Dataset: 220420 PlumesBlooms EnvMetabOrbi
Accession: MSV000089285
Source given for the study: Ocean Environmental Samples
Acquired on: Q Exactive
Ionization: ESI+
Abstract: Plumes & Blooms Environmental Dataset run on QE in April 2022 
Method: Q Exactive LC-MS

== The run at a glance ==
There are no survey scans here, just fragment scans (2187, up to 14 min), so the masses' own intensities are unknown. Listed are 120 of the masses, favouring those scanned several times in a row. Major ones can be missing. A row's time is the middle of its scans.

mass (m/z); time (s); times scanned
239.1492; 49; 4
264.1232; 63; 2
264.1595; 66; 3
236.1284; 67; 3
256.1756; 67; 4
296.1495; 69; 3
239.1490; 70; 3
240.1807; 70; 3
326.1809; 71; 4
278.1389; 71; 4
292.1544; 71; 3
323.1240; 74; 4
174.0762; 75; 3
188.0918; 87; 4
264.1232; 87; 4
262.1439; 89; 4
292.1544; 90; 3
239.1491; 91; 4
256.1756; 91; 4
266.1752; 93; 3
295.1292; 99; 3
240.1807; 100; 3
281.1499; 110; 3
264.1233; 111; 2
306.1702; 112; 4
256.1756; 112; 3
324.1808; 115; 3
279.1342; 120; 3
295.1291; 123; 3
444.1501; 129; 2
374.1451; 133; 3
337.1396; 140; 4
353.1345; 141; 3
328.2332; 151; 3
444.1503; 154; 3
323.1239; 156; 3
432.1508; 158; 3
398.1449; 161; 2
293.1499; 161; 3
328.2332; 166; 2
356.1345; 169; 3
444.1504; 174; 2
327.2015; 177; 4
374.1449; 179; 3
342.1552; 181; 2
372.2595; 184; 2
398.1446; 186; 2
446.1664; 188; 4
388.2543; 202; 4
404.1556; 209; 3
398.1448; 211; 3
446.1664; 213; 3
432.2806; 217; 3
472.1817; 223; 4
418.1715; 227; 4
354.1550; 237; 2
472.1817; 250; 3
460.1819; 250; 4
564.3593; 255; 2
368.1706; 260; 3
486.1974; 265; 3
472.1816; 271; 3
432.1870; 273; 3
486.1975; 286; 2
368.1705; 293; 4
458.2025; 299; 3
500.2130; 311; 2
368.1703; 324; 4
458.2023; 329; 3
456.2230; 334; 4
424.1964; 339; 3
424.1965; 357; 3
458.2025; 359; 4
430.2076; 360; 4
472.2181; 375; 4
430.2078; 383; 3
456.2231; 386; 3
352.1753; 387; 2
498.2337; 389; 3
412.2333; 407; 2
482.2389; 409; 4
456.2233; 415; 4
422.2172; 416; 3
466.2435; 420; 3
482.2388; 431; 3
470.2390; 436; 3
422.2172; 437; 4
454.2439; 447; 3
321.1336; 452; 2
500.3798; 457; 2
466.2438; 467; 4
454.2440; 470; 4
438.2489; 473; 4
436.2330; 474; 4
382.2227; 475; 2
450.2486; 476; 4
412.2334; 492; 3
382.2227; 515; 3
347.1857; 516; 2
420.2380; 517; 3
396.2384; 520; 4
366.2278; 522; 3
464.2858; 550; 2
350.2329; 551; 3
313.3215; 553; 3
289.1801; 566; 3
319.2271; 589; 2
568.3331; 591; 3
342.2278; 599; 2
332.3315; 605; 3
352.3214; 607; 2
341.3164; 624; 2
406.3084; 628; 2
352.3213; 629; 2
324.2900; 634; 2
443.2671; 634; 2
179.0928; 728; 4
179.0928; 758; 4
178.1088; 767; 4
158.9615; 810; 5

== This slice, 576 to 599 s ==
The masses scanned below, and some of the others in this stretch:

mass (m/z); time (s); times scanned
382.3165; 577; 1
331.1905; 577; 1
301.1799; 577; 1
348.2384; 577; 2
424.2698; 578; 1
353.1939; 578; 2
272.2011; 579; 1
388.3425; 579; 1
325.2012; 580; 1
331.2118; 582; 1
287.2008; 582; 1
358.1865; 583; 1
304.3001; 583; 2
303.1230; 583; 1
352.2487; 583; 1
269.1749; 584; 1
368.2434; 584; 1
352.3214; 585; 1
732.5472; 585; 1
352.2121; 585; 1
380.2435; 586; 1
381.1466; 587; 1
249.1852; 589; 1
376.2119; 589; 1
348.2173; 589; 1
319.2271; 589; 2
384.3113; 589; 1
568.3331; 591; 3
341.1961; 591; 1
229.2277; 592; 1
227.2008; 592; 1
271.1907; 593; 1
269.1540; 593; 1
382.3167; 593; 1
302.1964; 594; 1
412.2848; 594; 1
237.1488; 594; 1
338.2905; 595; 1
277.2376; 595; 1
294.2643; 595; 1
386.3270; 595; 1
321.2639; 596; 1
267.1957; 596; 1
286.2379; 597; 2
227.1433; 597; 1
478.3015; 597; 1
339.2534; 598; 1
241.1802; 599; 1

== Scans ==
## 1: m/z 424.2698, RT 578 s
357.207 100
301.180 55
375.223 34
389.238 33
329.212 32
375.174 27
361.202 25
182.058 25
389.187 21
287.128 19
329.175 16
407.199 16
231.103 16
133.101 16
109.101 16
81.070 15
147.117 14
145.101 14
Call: C23H38NO6+; most likely C23H34O6 as [M+NH4]+. No structure assigned. Confidence 0.91.
Peak assignments:
81.070 = C6H9+
109.101 = C8H13+
133.101 = C10H13+
145.101 = C11H13+
147.117 = C11H15+
182.058 = C9H10O4+•
231.103 = C14H15O3+
329.175 = C20H25O4+
329.212 = C21H29O3+
357.207 = C22H29O4+
361.202 = C21H29O5+

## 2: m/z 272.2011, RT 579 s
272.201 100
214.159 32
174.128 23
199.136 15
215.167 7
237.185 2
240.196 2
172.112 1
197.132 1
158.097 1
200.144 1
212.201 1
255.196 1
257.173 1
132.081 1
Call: Best ion formula, uncertain: C18H26NO+. Confidence 0.84.
Peak assignments:
172.112 = C12H14N+
174.128 = C12H16N+ loss of C6H10O
199.136 = C14H17N+•
214.159 = C15H20N+ loss of C3H6O
215.167 = C15H21N+•
272.201 = precursor

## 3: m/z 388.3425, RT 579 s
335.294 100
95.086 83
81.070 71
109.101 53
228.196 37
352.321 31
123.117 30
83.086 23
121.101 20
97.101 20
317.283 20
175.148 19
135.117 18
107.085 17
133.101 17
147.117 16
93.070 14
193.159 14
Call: C22H46NO4+; most likely C22H45NO4 as [M+H]+. No structure assigned. Confidence 0.72.
Peak assignments:
81.070 = C6H9+
83.086 = C6H11+
93.070 = C7H9+
95.086 = C7H11+
97.101 = C7H13+
107.085 = C8H11+
109.101 = C8H13+
121.101 = C9H13+
123.117 = C9H15+
133.101 = C10H13+
135.117 = C10H15+
147.117 = C11H15+
175.148 = C13H19+
193.159 = C13H21O+
228.196 = C13H26NO2+
335.294 = C22H39O2+ loss of 2 H2O + NH3
352.321 = C22H42NO2+ loss of 2 H2O

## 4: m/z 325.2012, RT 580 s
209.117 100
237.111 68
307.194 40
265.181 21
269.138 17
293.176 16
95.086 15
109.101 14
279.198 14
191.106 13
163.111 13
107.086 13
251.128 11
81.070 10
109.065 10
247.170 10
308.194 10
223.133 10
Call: C18H29O5+; most likely C18H28O5 as [M+H]+. No structure assigned. Confidence 0.84.
Peak assignments:
81.070 = C6H9+
95.086 = C7H11+
107.086 = C8H11+
109.065 = C7H9O+
109.101 = C8H13+
163.111 = C11H15O+
191.106 = C12H15O2+
209.117 = C12H17O3+
223.133 = C13H19O3+
247.170 = C16H23O2+ loss of C2H6O3
251.128 = C14H19O4+ loss of C4H10O
265.181 = C16H25O3+ loss of C2H4O2
269.138 = C14H21O5+ loss of C4H8

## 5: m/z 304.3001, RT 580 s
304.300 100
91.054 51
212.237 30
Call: Benzododecinium, CCCCCCCCCCCC[N+](C)(C)Cc1ccccc1 or a close isomer (C21H38N, [M]+). Confidence 0.97. Class: Benzene and substituted derivatives.
Peak assignments:
91.054 = C7H7+
212.237 = C14H30N+ loss of C7H8
304.300 = precursor

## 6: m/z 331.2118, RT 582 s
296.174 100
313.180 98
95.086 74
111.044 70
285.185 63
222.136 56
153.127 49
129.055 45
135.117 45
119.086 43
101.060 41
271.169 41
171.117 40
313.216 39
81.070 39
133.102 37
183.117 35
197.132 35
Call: The ion is C17H31O6+. This ion alone may not settle the call. Confidence 0.93.
Peak assignments:
81.070 = C6H9+
95.086 = C7H11+
101.060 = C5H9O2+
111.044 = C6H7O2+
119.086 = C9H11+
129.055 = C6H9O3+
133.102 = C10H13+
135.117 = C10H15+
153.127 = C10H17O+
171.117 = C13H15+
183.117 = C14H15+
197.132 = C15H17+

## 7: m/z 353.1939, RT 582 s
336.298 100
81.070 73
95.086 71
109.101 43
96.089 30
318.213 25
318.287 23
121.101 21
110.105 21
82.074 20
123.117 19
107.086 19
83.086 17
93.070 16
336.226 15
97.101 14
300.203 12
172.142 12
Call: C17H30NaO6+; most likely C17H30O6 as [M+Na]+. No structure assigned. Confidence 0.93. Class: Fatty Acyls. This ion alone may not settle the call.
Peak assignments:
81.070 = C6H9+
83.086 = C6H11+
93.070 = C7H9+
95.086 = C7H11+
97.101 = C7H13+
107.086 = C8H11+
109.101 = C8H13+
121.101 = C9H13+
123.117 = C9H15+

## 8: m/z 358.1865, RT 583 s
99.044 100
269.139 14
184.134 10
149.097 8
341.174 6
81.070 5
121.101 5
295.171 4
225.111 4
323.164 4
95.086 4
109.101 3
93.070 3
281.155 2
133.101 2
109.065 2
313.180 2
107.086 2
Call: C17H28NO7+; most likely C17H24O7 as [M+NH4]+. No structure assigned. Confidence 0.88.
Peak assignments:
81.070 = C6H9+
99.044 = C5H7O2+
121.101 = C9H13+
149.097 = C10H13O+
184.134 = C10H18NO2+
269.139 = C14H21O5+ loss of C3H7NO2

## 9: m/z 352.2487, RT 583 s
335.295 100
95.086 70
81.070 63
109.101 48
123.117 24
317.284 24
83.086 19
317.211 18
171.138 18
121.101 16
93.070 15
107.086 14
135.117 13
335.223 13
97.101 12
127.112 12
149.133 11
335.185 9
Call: C20H34NO4+; most likely C20H30O4 as [M+NH4]+. No structure assigned. Confidence 0.96.
Peak assignments:
81.070 = C6H9+
83.086 = C6H11+
93.070 = C7H9+
95.086 = C7H11+
97.101 = C7H13+
107.086 = C8H11+
109.101 = C8H13+
121.101 = C9H13+
123.117 = C9H15+
127.112 = C8H15O+
135.117 = C10H15+
149.133 = C11H17+
171.138 = C10H19O2+
317.211 = C20H29O3+ loss of H2O + NH3
335.223 = C20H31O4+ loss of NH3

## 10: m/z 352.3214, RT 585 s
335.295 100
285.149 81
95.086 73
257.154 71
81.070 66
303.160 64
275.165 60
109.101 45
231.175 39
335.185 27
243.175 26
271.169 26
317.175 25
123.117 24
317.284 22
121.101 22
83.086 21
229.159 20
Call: Best ion formula, uncertain: C22H42NO2+. Confidence 0.85.
Peak assignments:
81.070 = C6H9+
83.086 = C6H11+
95.086 = C7H11+
109.101 = C8H13+
121.101 = C9H13+
123.117 = C9H15+
317.284 = C22H37O+ loss of H2O + NH3
335.295 = C22H39O2+ loss of NH3

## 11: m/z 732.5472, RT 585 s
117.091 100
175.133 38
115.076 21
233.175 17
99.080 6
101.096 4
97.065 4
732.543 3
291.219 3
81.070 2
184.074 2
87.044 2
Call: Likely PPG (12), CC(O)COC(C)COC(C)COC(C)COC(C)COC(C)COC(C)COC(C)COC(C)COC(C)COC(C)COC(C)CO (C36H74O13, [M+NH4]+). Confidence 0.89. Class: Organooxygen compounds.
Peak assignments:
99.080 = C6H11O+
101.096 = C6H13O+
115.076 = C6H11O2+
117.091 = C6H13O2+
175.133 = C9H19O3+
233.175 = C12H25O4+
732.543 = precursor
Ranked candidates for C36H74O13 [M+NH4]+:
PPG (12), CC(O)COC(C)COC(C)COC(C)COC(C)COC(C)COC(C)COC(C)COC(C)COC(C)COC(C)COC(C)CO, p=89%
something else, p=11%

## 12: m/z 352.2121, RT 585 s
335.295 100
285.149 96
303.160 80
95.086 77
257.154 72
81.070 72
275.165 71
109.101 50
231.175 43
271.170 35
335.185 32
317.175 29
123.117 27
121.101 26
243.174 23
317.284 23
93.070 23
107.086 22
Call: C19H30NO5+; most likely C19H26O5 as [M+NH4]+. No structure assigned. Confidence 0.99.
Peak assignments:
81.070 = C6H9+
93.070 = C7H9+
95.086 = C7H11+
107.086 = C8H11+
109.101 = C8H13+
121.101 = C9H13+
123.117 = C9H15+
231.175 = C16H23O+
243.174 = C17H23O+
257.154 = C17H21O2+
271.170 = C18H23O2+
275.165 = C17H23O3+ loss of C2H7NO2
285.149 = C18H21O3+
303.160 = C18H23O4+
317.175 = C19H25O4+ loss of H2O + NH3
335.185 = C19H27O5+ loss of NH3

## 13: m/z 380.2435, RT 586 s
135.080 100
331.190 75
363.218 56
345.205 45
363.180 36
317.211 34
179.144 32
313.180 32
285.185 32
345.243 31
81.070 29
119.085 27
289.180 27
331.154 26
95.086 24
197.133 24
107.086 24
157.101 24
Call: C21H34NO5+; most likely C21H30O5 as [M+NH4]+. No structure assigned. Confidence 0.98.
Peak assignments:
81.070 = C6H9+
95.086 = C7H11+
107.086 = C8H11+
119.085 = C9H11+
135.080 = C9H11O+
157.101 = C12H13+
179.144 = C12H19O+
197.133 = C15H17+
285.185 = C19H25O2+
289.180 = C18H25O3+ loss of C3H9NO2
313.180 = C20H25O3+
317.211 = C20H29O3+ loss of CH5NO2
331.190 = C20H27O4+
363.218 = C21H31O5+ loss of NH3
Ranked candidates for C21H30O5 [M+NH4]+:
C=C1CCC2C(C)(C(=O)O)CCCC2(C)C1CCC1=CC(OC)OC1=O, p=12%
COC1C=C(CCC2(C)C(C)CCC3(C)C(C(=O)O)=CCCC32)C(=O)O1, p=5%
something else, p=83%

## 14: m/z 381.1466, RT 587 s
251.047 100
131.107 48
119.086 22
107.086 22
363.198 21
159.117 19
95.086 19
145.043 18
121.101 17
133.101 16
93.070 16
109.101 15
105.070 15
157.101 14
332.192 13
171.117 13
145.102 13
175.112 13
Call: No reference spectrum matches. Formula: undetermined. Fragments with one fitting formula: 171.117 C13H15+, 159.117 C12H15+, 157.101 C12H13+, 133.101 C10H13+, 131.107 C7H15O2+, 121.101 C9H13+, 119.086 C9H11+, 109.101 C8H13+, 107.086 C8H11+, 105.070 C8H9+, 95.086 C7H11+, 93.070 C7H9+.

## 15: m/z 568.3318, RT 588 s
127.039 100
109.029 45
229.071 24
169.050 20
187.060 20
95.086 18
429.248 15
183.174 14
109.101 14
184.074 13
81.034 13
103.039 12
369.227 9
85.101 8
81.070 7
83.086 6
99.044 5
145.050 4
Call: C26H50NO12+; most likely C26H46O12 as [M+NH4]+. No structure assigned. Confidence 0.98.
Peak assignments:
81.034 = C5H5O+
81.070 = C6H9+
83.086 = C6H11+
85.101 = C6H13+
95.086 = C7H11+
99.044 = C5H7O2+
103.039 = C4H7O3+
109.029 = C6H5O2+
109.101 = C8H13+
127.039 = C6H7O3+
169.050 = C8H9O4+
183.174 = C12H23O+
187.060 = C8H11O5+
229.071 = C10H13O6+

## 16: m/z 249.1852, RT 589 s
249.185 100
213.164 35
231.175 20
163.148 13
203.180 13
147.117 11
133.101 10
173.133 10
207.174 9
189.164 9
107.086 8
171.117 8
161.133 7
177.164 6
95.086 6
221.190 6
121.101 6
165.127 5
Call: The ion is C16H25O2+. Confidence 1.00.
Peak assignments:
95.086 = C7H11+
107.086 = C8H11+
121.101 = C9H13+
133.101 = C10H13+
147.117 = C11H15+
161.133 = C12H17+ loss of C4H8O2
163.148 = C12H19+ loss of C4H6O2
165.127 = C11H17O+ loss of C5H8O
171.117 = C13H15+
173.133 = C13H17+ loss of C3H8O2
177.164 = C13H21+ loss of C3H4O2
189.164 = C14H21+ loss of C2H4O2
203.180 = C15H23+ loss of CH2O2
207.174 = C14H23O+ loss of C2H2O
213.164 = C16H21+ loss of 2 H2O
221.190 = C15H25O+ loss of CO
231.175 = C16H23O+ loss of H2O
249.185 = precursor

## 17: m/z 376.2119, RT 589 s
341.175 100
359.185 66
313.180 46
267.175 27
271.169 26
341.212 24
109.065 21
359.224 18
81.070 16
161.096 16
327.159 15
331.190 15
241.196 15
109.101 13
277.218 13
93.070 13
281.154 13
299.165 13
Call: C21H30NO5+; most likely C21H26O5 as [M+NH4]+. No structure assigned. Confidence 0.98.
Peak assignments:
81.070 = C6H9+
93.070 = C7H9+
109.065 = C7H9O+
109.101 = C8H13+
161.096 = C11H13O+
241.196 = C18H25+
267.175 = C19H23O+
271.169 = C18H23O2+
281.154 = C19H21O2+
299.165 = C19H23O3+ loss of C2H7NO2
313.180 = C20H25O3+ loss of CH5NO2
327.159 = C20H23O4+
331.190 = C20H27O4+ loss of CH3NO
341.175 = C21H25O4+ loss of H2O + NH3
359.185 = C21H27O5+ loss of NH3

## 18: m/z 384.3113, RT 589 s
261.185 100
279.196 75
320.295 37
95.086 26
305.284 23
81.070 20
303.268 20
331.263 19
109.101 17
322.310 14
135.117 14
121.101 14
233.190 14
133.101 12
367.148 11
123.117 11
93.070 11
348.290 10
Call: Best ion formula, uncertain: C22H42NO4+. Confidence 0.54.
Peak assignments:
81.070 = C6H9+
93.070 = C7H9+
95.086 = C7H11+
109.101 = C8H13+
121.101 = C9H13+
123.117 = C9H15+
133.101 = C10H13+
135.117 = C10H15+
303.268 = C21H35O+
305.284 = C21H37O+ loss of CH5NO3
320.295 = C21H38NO+ loss of CH2O2 + H2O
322.310 = C21H40NO+ loss of CH2O3
331.263 = C22H35O2+ loss of 2 H2O + NH3
348.290 = C22H38NO2+ loss of 2 H2O
Ranked candidates for C22H38O4 [M+NH4]+:
CC(O)C1(O)CCC2C3CCC4(C)CC(O)CCC4(C)C3C(O)CC21C, p=19%
something else, p=81%

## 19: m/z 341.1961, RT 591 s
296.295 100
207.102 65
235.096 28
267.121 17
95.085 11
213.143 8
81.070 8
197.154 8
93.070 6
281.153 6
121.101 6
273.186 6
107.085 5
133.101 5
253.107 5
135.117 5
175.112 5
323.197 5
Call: The ion is C18H29O6+. A better scan would help confirm this.

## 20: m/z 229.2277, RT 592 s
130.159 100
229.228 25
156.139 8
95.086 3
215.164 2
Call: C13H29N2O+; most likely C13H28N2O as [M+H]+. No structure assigned. Confidence 0.96.
Peak assignments:
130.159 = C8H20N+ loss of C5H9NO
156.139 = C9H18NO+ loss of C4H11N
229.228 = precursor
Ranked candidates for C13H28N2O [M+H]+:
1,1,3-tributylurea, CCCCNC(=O)N(CCCC)CCCC, p=22%
something else, p=78%

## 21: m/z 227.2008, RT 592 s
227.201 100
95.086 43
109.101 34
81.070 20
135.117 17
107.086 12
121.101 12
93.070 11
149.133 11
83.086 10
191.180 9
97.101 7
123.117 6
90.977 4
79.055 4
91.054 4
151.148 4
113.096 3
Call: C14H27O2+; most likely C14H26O2 as [M+H]+. No structure assigned. Confidence 0.91.
Peak assignments:
79.055 = C6H7+
81.070 = C6H9+
83.086 = C6H11+
91.054 = C7H7+
93.070 = C7H9+
95.086 = C7H11+
97.101 = C7H13+
107.086 = C8H11+
109.101 = C8H13+
113.096 = C7H13O+
121.101 = C9H13+
123.117 = C9H15+
149.133 = C11H17+
151.148 = C11H19+ loss of C3H8O2
191.180 = C14H23+ loss of 2 H2O
227.201 = precursor
Ranked candidates for C14H26O2 [M+H]+:
14-hydroxytetradec-9-en-2-one, CC(=O)CCCCCCC=CCCCCO, p=12%
something else, p=88%

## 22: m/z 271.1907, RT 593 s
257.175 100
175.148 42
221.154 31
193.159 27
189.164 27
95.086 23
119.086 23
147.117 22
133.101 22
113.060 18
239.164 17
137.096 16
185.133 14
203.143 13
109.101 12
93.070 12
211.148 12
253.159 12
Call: Tentatively the lipid FA 14:2;O2 methyl ester (C15H26O4, [M+H]+). Confidence 0.53.
Peak assignments:
93.070 = C7H9+
95.086 = C7H11+
109.101 = C8H13+
113.060 = C6H9O2+
119.086 = C9H11+
133.101 = C10H13+
137.096 = C9H13O+
147.117 = C11H15+
175.148 = C13H19+
185.133 = C14H17+
189.164 = C14H21+
193.159 = C13H21O+ loss of C2H6O3
203.143 = C14H19O+
221.154 = C14H21O2+
239.164 = C14H23O3+ loss of CH4O
257.175 = C14H25O4+ loss of CH2

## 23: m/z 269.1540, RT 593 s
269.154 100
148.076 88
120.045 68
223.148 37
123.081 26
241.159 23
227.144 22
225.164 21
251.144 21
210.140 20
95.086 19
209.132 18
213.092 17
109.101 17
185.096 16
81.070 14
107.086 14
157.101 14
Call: Best ion formula, uncertain: C18H21O2+. Confidence 0.69.
Peak assignments:
81.070 = C6H9+
95.086 = C7H11+
107.086 = C8H11+
109.101 = C8H13+
123.081 = C8H11O+
157.101 = C12H13+
185.096 = C13H13O+ loss of C5H8O
209.132 = C16H17+ loss of C2H4O2
210.140 = C16H18+•
223.148 = C17H19+ loss of CH2O2
225.164 = C17H21+ loss of CO2
227.144 = C16H19O+ loss of C2H2O
241.159 = C17H21O+ loss of CO
251.144 = C18H19O+ loss of H2O
269.154 = precursor

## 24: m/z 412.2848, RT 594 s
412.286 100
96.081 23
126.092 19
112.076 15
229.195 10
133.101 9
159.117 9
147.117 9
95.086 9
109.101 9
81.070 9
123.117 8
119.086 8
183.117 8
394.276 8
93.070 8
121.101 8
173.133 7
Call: The ion is C26H38NO3+. Confidence 0.98.
Peak assignments:
81.070 = C6H9+
93.070 = C7H9+
95.086 = C7H11+
96.081 = C6H10N+
109.101 = C8H13+
112.076 = C6H10NO+
119.086 = C9H11+
121.101 = C9H13+
123.117 = C9H15+
126.092 = C7H12NO+
133.101 = C10H13+
147.117 = C11H15+
159.117 = C12H15+
173.133 = C13H17+
183.117 = C14H15+
229.195 = C17H25+
394.276 = C26H36NO2+ loss of H2O
412.286 = precursor

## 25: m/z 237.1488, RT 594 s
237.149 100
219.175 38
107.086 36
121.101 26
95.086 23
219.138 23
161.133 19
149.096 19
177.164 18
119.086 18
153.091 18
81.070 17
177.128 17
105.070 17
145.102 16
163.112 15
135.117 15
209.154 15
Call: C14H21O3+; most likely C14H20O3 as [M+H]+. No structure assigned. Confidence 0.71.
Peak assignments:
81.070 = C6H9+
95.086 = C7H11+
105.070 = C8H9+
107.086 = C8H11+
119.086 = C9H11+
121.101 = C9H13+
135.117 = C10H15+
145.102 = C11H13+ loss of C3H8O3
149.096 = C10H13O+ loss of C4H8O2
153.091 = C9H13O2+ loss of C5H8O
161.133 = C12H17+ loss of C2H4O3
163.112 = C11H15O+ loss of C3H6O2
177.128 = C12H17O+ loss of C2H4O2
209.154 = C13H21O2+ loss of CO
219.138 = C14H19O2+ loss of H2O
237.149 = precursor

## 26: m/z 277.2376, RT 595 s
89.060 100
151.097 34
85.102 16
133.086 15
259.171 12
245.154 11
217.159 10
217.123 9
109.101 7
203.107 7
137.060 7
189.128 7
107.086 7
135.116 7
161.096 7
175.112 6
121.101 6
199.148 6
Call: C15H33O4+; most likely C15H32O4 as [M+H]+. No structure assigned. A better scan would help confirm this. Confidence 0.93.
Peak assignments:
85.102 = C6H13+
107.086 = C8H11+
109.101 = C8H13+
121.101 = C9H13+
135.116 = C10H15+
151.097 = C6H15O4+
Ranked candidates for C15H32O4 [M+H]+:
2-[2-(2-nonoxyethoxy)ethoxy]ethanol, CCCCCCCCCOCCOCCOCCO, p=40%
something else, p=60%

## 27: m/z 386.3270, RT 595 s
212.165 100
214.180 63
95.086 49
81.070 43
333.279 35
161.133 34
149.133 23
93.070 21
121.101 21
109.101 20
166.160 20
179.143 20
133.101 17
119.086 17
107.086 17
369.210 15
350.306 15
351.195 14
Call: The ion is C22H44NO4+. Confidence 0.92.
Peak assignments:
81.070 = C6H9+
93.070 = C7H9+
95.086 = C7H11+
107.086 = C8H11+
109.101 = C8H13+
119.086 = C9H11+
121.101 = C9H13+
133.101 = C10H13+
149.133 = C11H17+
161.133 = C12H17+
166.160 = C11H20N+
179.143 = C12H19O+
212.165 = C12H22NO2+
214.180 = C12H24NO2+
333.279 = C22H37O2+ loss of 2 H2O + NH3
350.306 = C22H40NO2+ loss of 2 H2O

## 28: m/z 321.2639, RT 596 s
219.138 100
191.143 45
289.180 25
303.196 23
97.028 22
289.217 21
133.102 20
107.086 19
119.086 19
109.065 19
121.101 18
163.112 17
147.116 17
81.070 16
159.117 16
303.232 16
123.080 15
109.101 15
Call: C17H37O5+; most likely C17H36O5 as [M+H]+. No structure assigned. A better scan would help confirm this. Confidence 0.91.
Peak assignments:
81.070 = C6H9+
97.028 = C5H5O2+
107.086 = C8H11+
109.065 = C7H9O+
109.101 = C8H13+
119.086 = C9H11+
121.101 = C9H13+
123.080 = C8H11O+
133.102 = C10H13+
147.116 = C11H15+
159.117 = C12H15+
163.112 = C11H15O+
Ranked candidates for C17H36O5 [M+H]+:
2-[2-[2-(2-nonoxyethoxy)ethoxy]ethoxy]ethanol, CCCCCCCCCOCCOCCOCCOCCO, p=44%
2-[2-[2-[2-(7-methyloctoxy)ethoxy]ethoxy]ethoxy]ethanol, CC(C)CCCCCCOCCOCCOCCOCCO, p=4%
2-[2-[2-[2-(2-methyloctoxy)ethoxy]ethoxy]ethoxy]ethanol, CCCCCCC(C)COCCOCCOCCOCCO, p=3%
2-[2-[2-[2-(3-methyloctoxy)ethoxy]ethoxy]ethoxy]ethanol, CCCCCC(C)CCOCCOCCOCCOCCO, p=3%
2-[2-[2-[2-(6-methyloctoxy)ethoxy]ethoxy]ethoxy]ethanol, CCC(C)CCCCCOCCOCCOCCOCCO, p=3%
something else, p=43%

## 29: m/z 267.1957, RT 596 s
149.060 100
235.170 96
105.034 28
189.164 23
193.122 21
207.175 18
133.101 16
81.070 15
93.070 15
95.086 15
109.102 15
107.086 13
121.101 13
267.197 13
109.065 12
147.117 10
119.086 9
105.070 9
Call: C16H27O3+; most likely C16H26O3 as [M+H]+. No structure assigned. Confidence 0.84.
Peak assignments:
81.070 = C6H9+
93.070 = C7H9+
95.086 = C7H11+
105.034 = C7H5O+
105.070 = C8H9+
107.086 = C8H11+
109.065 = C7H9O+
109.102 = C8H13+
119.086 = C9H11+
121.101 = C9H13+
133.101 = C10H13+
147.117 = C11H15+
189.164 = C14H21+ loss of C2H6O3
193.122 = C12H17O2+ loss of C4H10O
207.175 = C14H23O+ loss of C2H4O2
235.170 = C15H23O2+ loss of CH4O
267.197 = precursor

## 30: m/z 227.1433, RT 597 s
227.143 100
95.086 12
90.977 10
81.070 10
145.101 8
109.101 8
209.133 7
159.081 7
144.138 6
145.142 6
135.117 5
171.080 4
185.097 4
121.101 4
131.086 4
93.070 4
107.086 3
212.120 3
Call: Best ion formula, uncertain: C16H19O+. Confidence 0.79.
Peak assignments:
81.070 = C6H9+
93.070 = C7H9+
95.086 = C7H11+
107.086 = C8H11+
109.101 = C8H13+
121.101 = C9H13+
131.086 = C10H11+ loss of C6H8O
135.117 = C10H15+ loss of C6H4O
145.101 = C11H13+ loss of C5H6O
159.081 = C11H11O+ loss of C5H8
171.080 = C12H11O+ loss of C4H8
185.097 = C13H13O+ loss of C3H6
209.133 = C16H17+ loss of H2O
212.120 = C15H16O+•
227.143 = precursor
Ranked candidates for C16H18O [M+H]+:
3,6-dimethyl-8-phenylbicyclo[4.2.0]oct-2-en-7-one, CC1=CC2C(c3ccccc3)C(=O)C2(C)CC1, p=13%
5,5-dimethyl-8-methylidene-2H-1-benzoxecine, C=C1C=CC(C)(C)C=CCOc2ccccc21, p=5%
something else, p=82%

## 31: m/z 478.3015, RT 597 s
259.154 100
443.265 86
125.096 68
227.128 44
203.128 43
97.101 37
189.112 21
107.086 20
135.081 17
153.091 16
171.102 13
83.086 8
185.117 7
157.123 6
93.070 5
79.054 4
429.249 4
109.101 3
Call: Best ion formula, uncertain: C23H44NO9+.
Peak assignments:
79.054 = C6H7+
83.086 = C6H11+
93.070 = C7H9+
97.101 = C7H13+
107.086 = C8H11+
125.096 = C8H13O+
135.081 = C9H11O+
153.091 = C9H13O2+
157.123 = C9H17O2+
171.102 = C9H15O3+
185.117 = C10H17O3+
189.112 = C9H17O4+
203.128 = C10H19O4+
227.128 = C12H19O4+
259.154 = C13H23O5+
443.265 = C23H39O8+ loss of H2O + NH3

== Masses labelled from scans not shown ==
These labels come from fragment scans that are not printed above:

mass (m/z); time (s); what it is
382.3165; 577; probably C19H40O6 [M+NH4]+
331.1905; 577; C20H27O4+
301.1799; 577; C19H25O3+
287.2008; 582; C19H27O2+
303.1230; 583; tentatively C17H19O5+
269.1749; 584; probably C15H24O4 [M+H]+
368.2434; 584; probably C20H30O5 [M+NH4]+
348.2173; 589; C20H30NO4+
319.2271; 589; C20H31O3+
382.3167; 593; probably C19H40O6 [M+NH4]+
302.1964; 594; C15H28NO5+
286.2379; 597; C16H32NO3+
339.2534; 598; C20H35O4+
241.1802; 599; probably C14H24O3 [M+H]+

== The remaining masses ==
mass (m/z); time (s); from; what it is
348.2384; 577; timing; probably [M+NH4]+ of the molecule that gives 353.1939 (C17H30O6)
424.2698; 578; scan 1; probably C23H34O6 [M+NH4]+
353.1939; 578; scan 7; probably C17H30O6 [M+Na]+
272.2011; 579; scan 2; tentatively C18H26NO+
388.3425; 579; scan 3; probably C22H45NO4 [M+H]+
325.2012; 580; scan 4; probably C18H28O5 [M+H]+
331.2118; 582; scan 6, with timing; probably [M+H]+ of the molecule that gives 353.1939 (C17H30O6)
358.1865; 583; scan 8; probably C17H24O7 [M+NH4]+
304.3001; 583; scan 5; Benzododecinium or an isomer, C21H38N [M]+, usually a lab contaminant
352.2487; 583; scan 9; probably C20H30O4 [M+NH4]+
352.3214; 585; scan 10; tentatively C22H42NO2+
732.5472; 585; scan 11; likely PPG (12), C36H74O13 [M+NH4]+, usually a lab contaminant
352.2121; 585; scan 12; probably C19H26O5 [M+NH4]+
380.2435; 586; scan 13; probably C21H30O5 [M+NH4]+
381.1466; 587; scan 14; no label
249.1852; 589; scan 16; C16H25O2+
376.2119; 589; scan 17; probably C21H26O5 [M+NH4]+
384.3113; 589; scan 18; tentatively C22H42NO4+
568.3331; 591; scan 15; probably C26H46O12 [M+NH4]+
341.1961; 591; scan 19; probably C18H29O6+
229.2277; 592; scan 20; probably C13H28N2O [M+H]+
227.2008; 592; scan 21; probably C14H26O2 [M+H]+
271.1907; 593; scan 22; tentatively FA 14:2;O2 methyl ester, C15H26O4 [M+H]+
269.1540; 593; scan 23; tentatively C18H21O2+
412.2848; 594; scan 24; C26H38NO3+
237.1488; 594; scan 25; probably C14H20O3 [M+H]+
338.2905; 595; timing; probably [M+NH4]+ of the molecule that gives 321.2639 (C17H36O5)
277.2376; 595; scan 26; probably C15H32O4 [M+H]+
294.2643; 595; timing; probably [M+NH4]+ of the molecule that gives 277.2376 (C15H32O4)
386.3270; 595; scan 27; C22H44NO4+
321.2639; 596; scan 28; probably C17H36O5 [M+H]+
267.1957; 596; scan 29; probably C16H26O3 [M+H]+
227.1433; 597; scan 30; tentatively C16H19O+
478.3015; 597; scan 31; tentatively C23H44NO9+

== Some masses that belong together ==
- At 578 s, 3 masses probably come from one molecule, C17H30O6: 353.1939 [M+Na]+, 331.2118 [M+H]+ and 348.2384 [M+NH4]+.
- At 595 s, 2 masses probably come from one molecule, C15H32O4: 277.2376 [M+H]+ and 294.2643 [M+NH4]+.
- At 596 s, 2 masses probably come from one molecule, C17H36O5: 321.2639 [M+H]+ and 338.2905 [M+NH4]+.